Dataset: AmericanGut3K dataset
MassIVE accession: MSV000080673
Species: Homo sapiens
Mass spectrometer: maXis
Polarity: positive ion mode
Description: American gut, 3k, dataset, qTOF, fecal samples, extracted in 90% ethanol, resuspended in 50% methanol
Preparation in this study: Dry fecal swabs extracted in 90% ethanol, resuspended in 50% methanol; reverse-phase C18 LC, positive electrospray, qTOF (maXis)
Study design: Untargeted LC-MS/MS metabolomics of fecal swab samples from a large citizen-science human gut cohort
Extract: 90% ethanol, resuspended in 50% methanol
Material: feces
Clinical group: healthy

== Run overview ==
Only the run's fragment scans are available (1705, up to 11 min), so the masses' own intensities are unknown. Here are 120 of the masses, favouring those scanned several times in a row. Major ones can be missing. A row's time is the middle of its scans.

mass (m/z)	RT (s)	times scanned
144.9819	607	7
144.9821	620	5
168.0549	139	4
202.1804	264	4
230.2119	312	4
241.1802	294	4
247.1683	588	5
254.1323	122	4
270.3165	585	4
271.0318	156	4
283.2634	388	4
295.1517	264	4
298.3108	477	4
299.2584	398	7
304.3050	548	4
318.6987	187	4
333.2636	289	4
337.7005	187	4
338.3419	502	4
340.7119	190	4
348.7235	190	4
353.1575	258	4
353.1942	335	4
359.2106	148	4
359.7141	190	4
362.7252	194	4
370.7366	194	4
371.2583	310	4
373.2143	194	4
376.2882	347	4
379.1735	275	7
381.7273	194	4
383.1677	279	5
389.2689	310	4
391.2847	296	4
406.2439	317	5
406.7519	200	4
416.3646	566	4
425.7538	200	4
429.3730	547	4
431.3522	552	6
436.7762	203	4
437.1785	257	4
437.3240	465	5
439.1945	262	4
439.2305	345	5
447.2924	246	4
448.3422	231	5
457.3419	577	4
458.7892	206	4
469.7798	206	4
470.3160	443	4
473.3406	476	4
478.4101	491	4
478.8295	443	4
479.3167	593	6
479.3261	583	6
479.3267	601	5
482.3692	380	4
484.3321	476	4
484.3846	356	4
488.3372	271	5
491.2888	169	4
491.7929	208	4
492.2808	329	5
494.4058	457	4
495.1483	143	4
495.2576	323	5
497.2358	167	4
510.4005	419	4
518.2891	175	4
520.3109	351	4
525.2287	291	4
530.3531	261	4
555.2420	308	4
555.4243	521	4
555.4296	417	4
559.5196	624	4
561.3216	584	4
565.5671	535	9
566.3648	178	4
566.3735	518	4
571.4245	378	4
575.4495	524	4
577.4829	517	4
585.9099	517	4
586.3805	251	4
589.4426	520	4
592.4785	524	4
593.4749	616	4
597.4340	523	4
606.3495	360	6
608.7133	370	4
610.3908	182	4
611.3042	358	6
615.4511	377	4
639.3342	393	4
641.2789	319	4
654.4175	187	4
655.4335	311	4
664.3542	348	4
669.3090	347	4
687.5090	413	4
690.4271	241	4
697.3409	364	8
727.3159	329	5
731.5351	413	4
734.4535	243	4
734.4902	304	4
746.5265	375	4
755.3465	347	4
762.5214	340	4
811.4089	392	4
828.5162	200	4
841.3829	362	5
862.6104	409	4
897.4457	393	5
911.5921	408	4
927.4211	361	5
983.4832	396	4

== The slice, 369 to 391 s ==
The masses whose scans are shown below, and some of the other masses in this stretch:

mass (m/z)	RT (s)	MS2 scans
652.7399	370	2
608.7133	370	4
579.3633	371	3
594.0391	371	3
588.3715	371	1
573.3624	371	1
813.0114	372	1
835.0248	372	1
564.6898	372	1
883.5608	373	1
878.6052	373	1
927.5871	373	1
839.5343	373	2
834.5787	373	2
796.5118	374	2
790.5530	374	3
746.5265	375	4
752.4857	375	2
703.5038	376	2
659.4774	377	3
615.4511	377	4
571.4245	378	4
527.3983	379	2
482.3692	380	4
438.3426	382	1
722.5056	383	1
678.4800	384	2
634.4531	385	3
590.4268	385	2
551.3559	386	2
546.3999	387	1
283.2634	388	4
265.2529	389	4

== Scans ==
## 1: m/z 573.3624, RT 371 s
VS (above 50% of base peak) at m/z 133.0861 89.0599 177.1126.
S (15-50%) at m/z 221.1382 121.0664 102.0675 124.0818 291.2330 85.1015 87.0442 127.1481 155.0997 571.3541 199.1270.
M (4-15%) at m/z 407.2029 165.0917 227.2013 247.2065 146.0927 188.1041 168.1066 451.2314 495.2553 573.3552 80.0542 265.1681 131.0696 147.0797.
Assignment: Ion C30H53O10+, likely [M+H]+ of C30H52O10; structure open. Estimated probability 0.84.
Fragment ions: 291.2330 C19H31O2+ | 247.2065 C17H27O+ | 227.2013 C14H27O2+ | 221.1382 C10H21O5+ | 177.1126 C8H17O4+ | 165.0917 C10H13O2+ | 147.0797 C10H11O+ | 133.0861 C6H13O3+ | 131.0696 C6H11O3+ | 127.1481 C9H19+ | 89.0599 C4H9O2+ | 87.0442 C4H7O2+ | 85.1015 C6H13+

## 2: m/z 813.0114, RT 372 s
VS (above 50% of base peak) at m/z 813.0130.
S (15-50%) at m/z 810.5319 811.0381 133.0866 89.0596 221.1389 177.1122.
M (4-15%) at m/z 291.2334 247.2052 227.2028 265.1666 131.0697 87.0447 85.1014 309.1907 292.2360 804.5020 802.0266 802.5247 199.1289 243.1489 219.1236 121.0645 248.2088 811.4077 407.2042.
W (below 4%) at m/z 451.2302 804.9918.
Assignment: Small ions: 133.0866 C6H13O3+, 89.0596 C4H9O2+, 87.0447 C4H7O2+, 85.1014 C6H13+. Often a marker: 133.0866 (polyethylene glycol unit), 89.0596 (polyethylene glycol unit); isomers are possible.

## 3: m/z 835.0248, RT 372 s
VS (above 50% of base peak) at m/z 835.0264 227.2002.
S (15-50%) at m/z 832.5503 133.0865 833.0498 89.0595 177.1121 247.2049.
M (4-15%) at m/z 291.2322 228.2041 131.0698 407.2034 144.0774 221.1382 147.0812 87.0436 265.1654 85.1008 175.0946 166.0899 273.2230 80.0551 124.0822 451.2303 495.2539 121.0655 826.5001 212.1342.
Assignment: Small ions: 133.0865 C6H13O3+, 121.0655 C8H9O+, 89.0595 C4H9O2+, 87.0436 C4H7O2+, 85.1008 C6H13+. Often a marker: 133.0865 (polyethylene glycol unit), 89.0595 (polyethylene glycol unit); isomers are possible.

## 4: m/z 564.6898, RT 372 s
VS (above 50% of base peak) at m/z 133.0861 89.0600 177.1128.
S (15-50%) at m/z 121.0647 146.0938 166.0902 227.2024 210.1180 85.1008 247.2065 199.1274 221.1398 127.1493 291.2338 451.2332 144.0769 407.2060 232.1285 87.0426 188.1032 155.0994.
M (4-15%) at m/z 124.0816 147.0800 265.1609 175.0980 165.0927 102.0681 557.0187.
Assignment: Small ions: 133.0861 C6H13O3+, 89.0600 C4H9O2+, 85.1008 C6H13+. Often a marker: 133.0861 (polyethylene glycol unit), 89.0600 (polyethylene glycol unit); isomers are possible.

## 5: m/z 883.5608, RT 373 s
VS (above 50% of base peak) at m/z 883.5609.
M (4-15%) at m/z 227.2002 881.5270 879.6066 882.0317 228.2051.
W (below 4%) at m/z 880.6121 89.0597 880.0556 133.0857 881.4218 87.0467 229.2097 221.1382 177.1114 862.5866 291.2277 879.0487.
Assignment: Tentatively CCCCCCCCCCCC(=O)OCCOCCOCCOCCOCCOCCOCCOCCOCCOCCOCCOCCOCCOCCOCCO or a related isomer (C42H84O17, [M+Na]+).

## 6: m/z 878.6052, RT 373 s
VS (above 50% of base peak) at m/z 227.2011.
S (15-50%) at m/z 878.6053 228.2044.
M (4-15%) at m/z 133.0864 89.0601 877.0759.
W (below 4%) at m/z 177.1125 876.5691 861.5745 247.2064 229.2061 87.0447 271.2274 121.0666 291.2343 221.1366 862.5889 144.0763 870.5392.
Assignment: Appears at about the same time as scan 5, and together they fit one molecule, C42H84O17, as [M+Na]+ there and [M+NH4]+ here. Likely CCCCCCCCCCCC(=O)OCCOCCOCCOCCOCCOCCOCCOCCOCCOCCOCCOCCOCCOCCOCCO or a close isomer (C42H84O17, [M+NH4]+). Estimated probability 0.76. Class: Fatty Acyls.
Fragment ions: 878.6053 C42H88NO17+ (precursor) | 227.2011 C14H27O2+ | 133.0864 C6H13O3+ | 89.0601 C4H9O2+

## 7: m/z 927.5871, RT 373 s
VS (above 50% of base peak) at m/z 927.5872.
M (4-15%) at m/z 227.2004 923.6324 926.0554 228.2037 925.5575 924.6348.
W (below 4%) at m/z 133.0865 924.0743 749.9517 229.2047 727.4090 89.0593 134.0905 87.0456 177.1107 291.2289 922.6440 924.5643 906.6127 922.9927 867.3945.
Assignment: Best ion formula, uncertain: C44H88NaO18+. This scan alone may not settle the call.

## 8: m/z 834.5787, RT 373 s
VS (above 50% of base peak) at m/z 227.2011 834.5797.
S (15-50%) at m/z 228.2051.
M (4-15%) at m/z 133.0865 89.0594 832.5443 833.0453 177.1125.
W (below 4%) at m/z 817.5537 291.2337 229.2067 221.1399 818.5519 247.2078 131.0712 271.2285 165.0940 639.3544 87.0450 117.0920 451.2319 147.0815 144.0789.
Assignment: Likely CCCCCCCCCCCC(=O)OCCOCCOCCOCCOCCOCCOCCOCCOCCOCCOCCOCCOCCOCCO or a close isomer (C40H80O16, [M+NH4]+). Estimated probability 0.76. Class: Fatty Acyls.
Fragment ions: 834.5797 C40H84NO16+ (precursor) | 227.2011 C14H27O2+ | 177.1125 C8H17O4+ | 133.0865 C6H13O3+ | 89.0594 C4H9O2+

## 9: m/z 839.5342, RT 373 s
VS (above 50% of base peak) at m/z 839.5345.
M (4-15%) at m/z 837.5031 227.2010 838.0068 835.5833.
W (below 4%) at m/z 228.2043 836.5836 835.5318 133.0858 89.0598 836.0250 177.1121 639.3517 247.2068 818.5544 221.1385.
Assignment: Elutes with scan 8, and together they fit one molecule, C40H80O16, as [M+NH4]+ there and [M+Na]+ here. The ion is then C40H80NaO16+.

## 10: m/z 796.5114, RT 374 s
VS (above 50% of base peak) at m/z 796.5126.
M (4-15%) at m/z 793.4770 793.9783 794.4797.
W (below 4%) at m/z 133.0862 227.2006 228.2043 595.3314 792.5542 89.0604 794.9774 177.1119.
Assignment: Small ions: 133.0862 C6H13O3+, 89.0604 C4H9O2+. Often a marker: 133.0862 (polyethylene glycol unit); isomers are possible.

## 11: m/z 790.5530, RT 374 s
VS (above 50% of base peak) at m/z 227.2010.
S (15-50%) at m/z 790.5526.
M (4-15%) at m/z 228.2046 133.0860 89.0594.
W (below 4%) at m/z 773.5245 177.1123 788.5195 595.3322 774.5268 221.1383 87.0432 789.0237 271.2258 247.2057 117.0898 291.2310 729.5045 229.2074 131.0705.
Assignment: Likely CCCCCCCCCCCC(=O)OCCOCCOCCOCCOCCOCCOCCOCCOCCOCCOCCOCCOCCO or a close isomer (C38H76O15, [M+NH4]+). Estimated probability 0.74. Class: Fatty Acyls.
Fragment ions: 790.5526 C38H80NO15+ (precursor) | 227.2010 C14H27O2+ | 133.0860 C6H13O3+ | 89.0594 C4H9O2+

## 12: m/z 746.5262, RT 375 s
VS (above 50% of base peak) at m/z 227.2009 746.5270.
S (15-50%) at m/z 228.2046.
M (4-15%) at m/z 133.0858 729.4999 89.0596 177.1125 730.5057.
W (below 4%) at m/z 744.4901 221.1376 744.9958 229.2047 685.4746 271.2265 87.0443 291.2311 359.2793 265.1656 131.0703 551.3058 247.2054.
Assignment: Likely CCCCCCCCCCCC(=O)OCCOCCOCCOCCOCCOCCOCCOCCOCCOCCOCCOCCO or a close isomer (C36H72O14, [M+NH4]+). Estimated probability 0.72. Class: Fatty Acyls.
Fragment ions: 746.5270 C36H76NO14+ (precursor) | 729.4999 C36H73O14+ loss of NH3 | 227.2009 C14H27O2+ | 177.1125 C8H17O4+ | 133.0858 C6H13O3+ | 89.0596 C4H9O2+

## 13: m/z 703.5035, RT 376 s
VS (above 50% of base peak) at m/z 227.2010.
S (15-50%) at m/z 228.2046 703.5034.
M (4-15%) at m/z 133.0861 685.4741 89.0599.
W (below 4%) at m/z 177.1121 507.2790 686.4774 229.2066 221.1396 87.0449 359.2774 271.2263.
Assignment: Best ion formula, uncertain: C34H72NO13+. The selected precursor is its M+1 isotope peak. Estimated probability 0.72.

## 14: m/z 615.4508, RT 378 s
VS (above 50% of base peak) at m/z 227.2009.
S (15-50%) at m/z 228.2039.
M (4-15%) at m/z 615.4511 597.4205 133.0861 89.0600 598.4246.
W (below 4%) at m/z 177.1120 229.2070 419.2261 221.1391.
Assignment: Small ions: 133.0861 C6H13O3+, 89.0600 C4H9O2+.

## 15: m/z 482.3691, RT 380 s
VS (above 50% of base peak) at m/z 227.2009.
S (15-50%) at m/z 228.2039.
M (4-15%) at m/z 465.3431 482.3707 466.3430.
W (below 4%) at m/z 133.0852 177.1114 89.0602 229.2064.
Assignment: Likely CCCCCCCCCCCC(=O)OCCOCCOCCOCCOCCOCCO or a close isomer (C24H48O8, [M+NH4]+). Estimated probability 0.77. Class: Fatty Acyls.
Fragment ions: 482.3707 C24H52NO8+ (precursor) | 465.3431 C24H49O8+ loss of NH3 | 227.2009 C14H27O2+

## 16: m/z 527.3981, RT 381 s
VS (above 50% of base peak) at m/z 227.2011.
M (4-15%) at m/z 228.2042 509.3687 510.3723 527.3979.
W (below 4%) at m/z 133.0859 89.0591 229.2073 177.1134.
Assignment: Best ion formula, uncertain: C26H56NO9+. The selected precursor is its M+1 isotope peak. Estimated probability 0.64.

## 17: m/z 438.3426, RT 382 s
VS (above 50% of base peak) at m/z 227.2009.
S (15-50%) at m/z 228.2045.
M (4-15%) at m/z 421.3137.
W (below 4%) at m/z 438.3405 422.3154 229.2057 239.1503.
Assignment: Likely CCCCCCCCCCCC(=O)OCCOCCOCCOCCOCCO or a close isomer (C22H44O7, [M+NH4]+). Estimated probability 0.75. Class: Fatty Acyls.
Fragment ions: 438.3405 C22H48NO7+ (precursor) | 421.3137 C22H45O7+ loss of NH3 | 227.2009 C14H27O2+

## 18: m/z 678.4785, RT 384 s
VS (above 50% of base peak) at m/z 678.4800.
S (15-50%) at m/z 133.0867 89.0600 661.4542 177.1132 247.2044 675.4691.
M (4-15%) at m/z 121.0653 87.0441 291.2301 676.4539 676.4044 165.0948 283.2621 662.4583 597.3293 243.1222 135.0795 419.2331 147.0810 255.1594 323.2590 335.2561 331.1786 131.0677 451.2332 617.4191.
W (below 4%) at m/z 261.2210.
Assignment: Ion C35H68NO11+, likely [M+NH4]+ of C35H64O11; structure open. Estimated probability 0.75. Class: Phenol ethers.
Chance of each structure for C35H64O11 [M+NH4]+: CCCCCCCCCc1ccc(OCCOCCOCCOCCOCCOCCOCCOCCOCCOCCO)cc1: 48% | CCCCCCCCCc1ccccc1OCCOCCOCCOCCOCCOCCOCCOCCOCCOCCO: 4% | something else: 48%
Fragment ions: 678.4800 C35H68NO11+ (precursor) | 661.4542 C35H65O11+ loss of NH3 | 335.2561 C21H35O3+ | 331.1786 C19H25NO4+• | 323.2590 C20H35O3+ | 291.2301 C19H31O2+ | 283.2621 C18H35O2+ | 261.2210 C18H29O+ | 255.1594 C14H23O4+ | 247.2044 C17H27O+ | 243.1222 C12H19O5+ | 147.0810 C10H11O+ | 135.0795 C9H11O+ | 133.0867 C6H13O3+ | 121.0653 C8H9O+ | 89.0600 C4H9O2+ | 87.0441 C4H7O2+

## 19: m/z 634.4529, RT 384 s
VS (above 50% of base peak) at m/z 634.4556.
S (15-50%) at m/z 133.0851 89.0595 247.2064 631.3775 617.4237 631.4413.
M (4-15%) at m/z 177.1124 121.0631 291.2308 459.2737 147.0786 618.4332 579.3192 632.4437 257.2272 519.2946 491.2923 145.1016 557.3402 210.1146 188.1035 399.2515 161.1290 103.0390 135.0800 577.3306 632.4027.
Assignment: Tentatively Nonoxynol-9, CCCCCCCCCc1ccc(OCCOCCOCCOCCOCCOCCOCCOCCOCCO)cc1 (C33H60O10, [M+NH4]+).

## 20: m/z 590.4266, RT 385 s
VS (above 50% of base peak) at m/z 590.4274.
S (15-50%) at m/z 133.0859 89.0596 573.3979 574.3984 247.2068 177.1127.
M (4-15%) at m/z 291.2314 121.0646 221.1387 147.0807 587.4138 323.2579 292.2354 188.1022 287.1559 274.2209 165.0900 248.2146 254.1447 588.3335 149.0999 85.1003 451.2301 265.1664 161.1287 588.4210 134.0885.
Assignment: Ion C31H60NO9+, likely [M+NH4]+ of C31H56O9; structure open. Estimated probability 0.75.
Chance of each structure for C31H56O9 [M+NH4]+: CCCCCCC(C)(C)c1ccc(OCCOCCOCCOCCOCCOCCOCCOCCO)cc1: 19% | CCCCCCCCCc1ccc(OCCOCCOCCOCCOCCOCCOCCOCCO)cc1: 18% | something else: 63%
Fragment ions: 590.4274 C31H60NO9+ (precursor) | 573.3979 C31H57O9+ loss of NH3 | 323.2579 C20H35O3+ | 291.2314 C19H31O2+ | 265.1664 C15H23NO3+• | 165.0900 C10H13O2+ | 147.0807 C10H11O+ | 121.0646 C8H9O+ | 85.1003 C6H13+

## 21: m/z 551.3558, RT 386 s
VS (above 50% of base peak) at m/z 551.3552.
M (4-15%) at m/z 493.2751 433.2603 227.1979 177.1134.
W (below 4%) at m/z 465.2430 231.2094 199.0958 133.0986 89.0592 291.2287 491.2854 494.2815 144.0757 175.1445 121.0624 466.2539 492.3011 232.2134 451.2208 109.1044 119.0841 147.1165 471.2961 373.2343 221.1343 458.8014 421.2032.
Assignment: Best ion formula, uncertain: C31H51O8+. This scan alone may not settle the call.

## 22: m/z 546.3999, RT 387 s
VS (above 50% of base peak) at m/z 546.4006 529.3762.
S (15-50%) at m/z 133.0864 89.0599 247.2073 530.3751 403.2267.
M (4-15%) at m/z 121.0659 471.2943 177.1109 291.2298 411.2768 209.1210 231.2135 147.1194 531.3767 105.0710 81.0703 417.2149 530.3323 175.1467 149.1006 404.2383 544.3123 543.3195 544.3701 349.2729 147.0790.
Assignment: Ion formula C29H56NO8+; adduct and structure open. This scan alone may not settle the call.

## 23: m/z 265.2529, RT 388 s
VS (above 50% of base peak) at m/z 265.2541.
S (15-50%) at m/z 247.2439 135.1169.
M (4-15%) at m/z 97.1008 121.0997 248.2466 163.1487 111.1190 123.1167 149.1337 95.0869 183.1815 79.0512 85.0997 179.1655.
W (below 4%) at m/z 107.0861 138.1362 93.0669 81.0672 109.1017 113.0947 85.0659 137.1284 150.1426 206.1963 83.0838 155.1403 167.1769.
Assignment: Small ions: 163.1487 C12H19+, 135.1169 C10H15+, 123.1167 C9H15+, 109.1017 C8H13+, 107.0861 C8H11+, 97.1008 C7H13+.

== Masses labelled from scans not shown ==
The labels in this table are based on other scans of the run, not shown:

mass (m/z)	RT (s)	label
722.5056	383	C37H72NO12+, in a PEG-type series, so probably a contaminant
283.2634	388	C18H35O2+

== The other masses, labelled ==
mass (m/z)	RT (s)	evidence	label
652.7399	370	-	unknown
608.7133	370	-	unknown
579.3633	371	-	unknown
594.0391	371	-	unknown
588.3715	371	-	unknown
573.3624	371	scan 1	probably C30H52O10 [M+H]+
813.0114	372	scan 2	unknown
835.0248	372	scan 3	unknown
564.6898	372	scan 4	unknown
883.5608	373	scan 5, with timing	probably [M+Na]+ of the molecule that gives 878.6052 (C42H84O17), usually a lab contaminant
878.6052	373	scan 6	likely CCCCCCCCCCCC(=O)OCCOCCOCCOCCOCCOCCOCCOCCOCCOCCOCCOCCOCCOCCOCCO or an isomer, C42H84O17 [M+NH4]+, usually a lab contaminant
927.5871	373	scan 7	tentatively C44H88NaO18+
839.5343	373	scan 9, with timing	probably [M+Na]+ of the molecule that gives 834.5787 (C40H80O16), usually a lab contaminant
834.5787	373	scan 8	likely CCCCCCCCCCCC(=O)OCCOCCOCCOCCOCCOCCOCCOCCOCCOCCOCCOCCOCCOCCO or an isomer, C40H80O16 [M+NH4]+, usually a lab contaminant
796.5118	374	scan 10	unknown
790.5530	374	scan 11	likely CCCCCCCCCCCC(=O)OCCOCCOCCOCCOCCOCCOCCOCCOCCOCCOCCOCCOCCO or an isomer, C38H76O15 [M+NH4]+, usually a lab contaminant
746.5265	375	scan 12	likely CCCCCCCCCCCC(=O)OCCOCCOCCOCCOCCOCCOCCOCCOCCOCCOCCOCCO or an isomer, C36H72O14 [M+NH4]+, usually a lab contaminant
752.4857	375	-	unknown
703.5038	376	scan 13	perhaps an isotope peak of C34H72NO13+, in a PEG-type series, so probably a contaminant
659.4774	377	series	probably an ethoxylated polymer, in a series with steps of C2H4O
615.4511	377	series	probably an ethoxylated polymer, in a series with steps of C2H4O
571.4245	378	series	probably an ethoxylated polymer, in a series with steps of C2H4O
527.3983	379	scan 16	perhaps an isotope peak of C26H56NO9+, in a PEG-type series, so probably a contaminant
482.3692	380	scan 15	likely CCCCCCCCCCCC(=O)OCCOCCOCCOCCOCCOCCO or an isomer, C24H48O8 [M+NH4]+, usually a lab contaminant
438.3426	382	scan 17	likely CCCCCCCCCCCC(=O)OCCOCCOCCOCCOCCO or an isomer, C22H44O7 [M+NH4]+, usually a lab contaminant
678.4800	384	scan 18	probably C35H64O11 [M+NH4]+, in a PEG-type series, so probably a contaminant
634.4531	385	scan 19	tentatively Nonoxynol-9, C33H60O10 [M+NH4]+, usually a lab contaminant
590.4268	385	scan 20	probably C31H56O9 [M+NH4]+, in a PEG-type series, so probably a contaminant
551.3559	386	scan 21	tentatively C31H51O8+
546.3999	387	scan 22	probably C29H56NO8+, in a PEG-type series, so probably a contaminant
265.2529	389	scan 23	unknown

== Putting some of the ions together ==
- At 373 s, 2 masses probably come from one molecule, likely CCCCCCCCCCCC(=O)OCCOCCOCCOCCOCCOCCOCCOCCOCCOCCOCCOCCOCCOCCOCCO or an isomer (C42H84O17), usually a lab contaminant: 878.6052 [M+NH4]+ and 883.5608 [M+Na]+.
- At 373 s, 2 masses probably come from one molecule, likely CCCCCCCCCCCC(=O)OCCOCCOCCOCCOCCOCCOCCOCCOCCOCCOCCOCCOCCOCCO or an isomer (C40H80O16), usually a lab contaminant: 834.5787 [M+NH4]+ and 839.5343 [M+Na]+.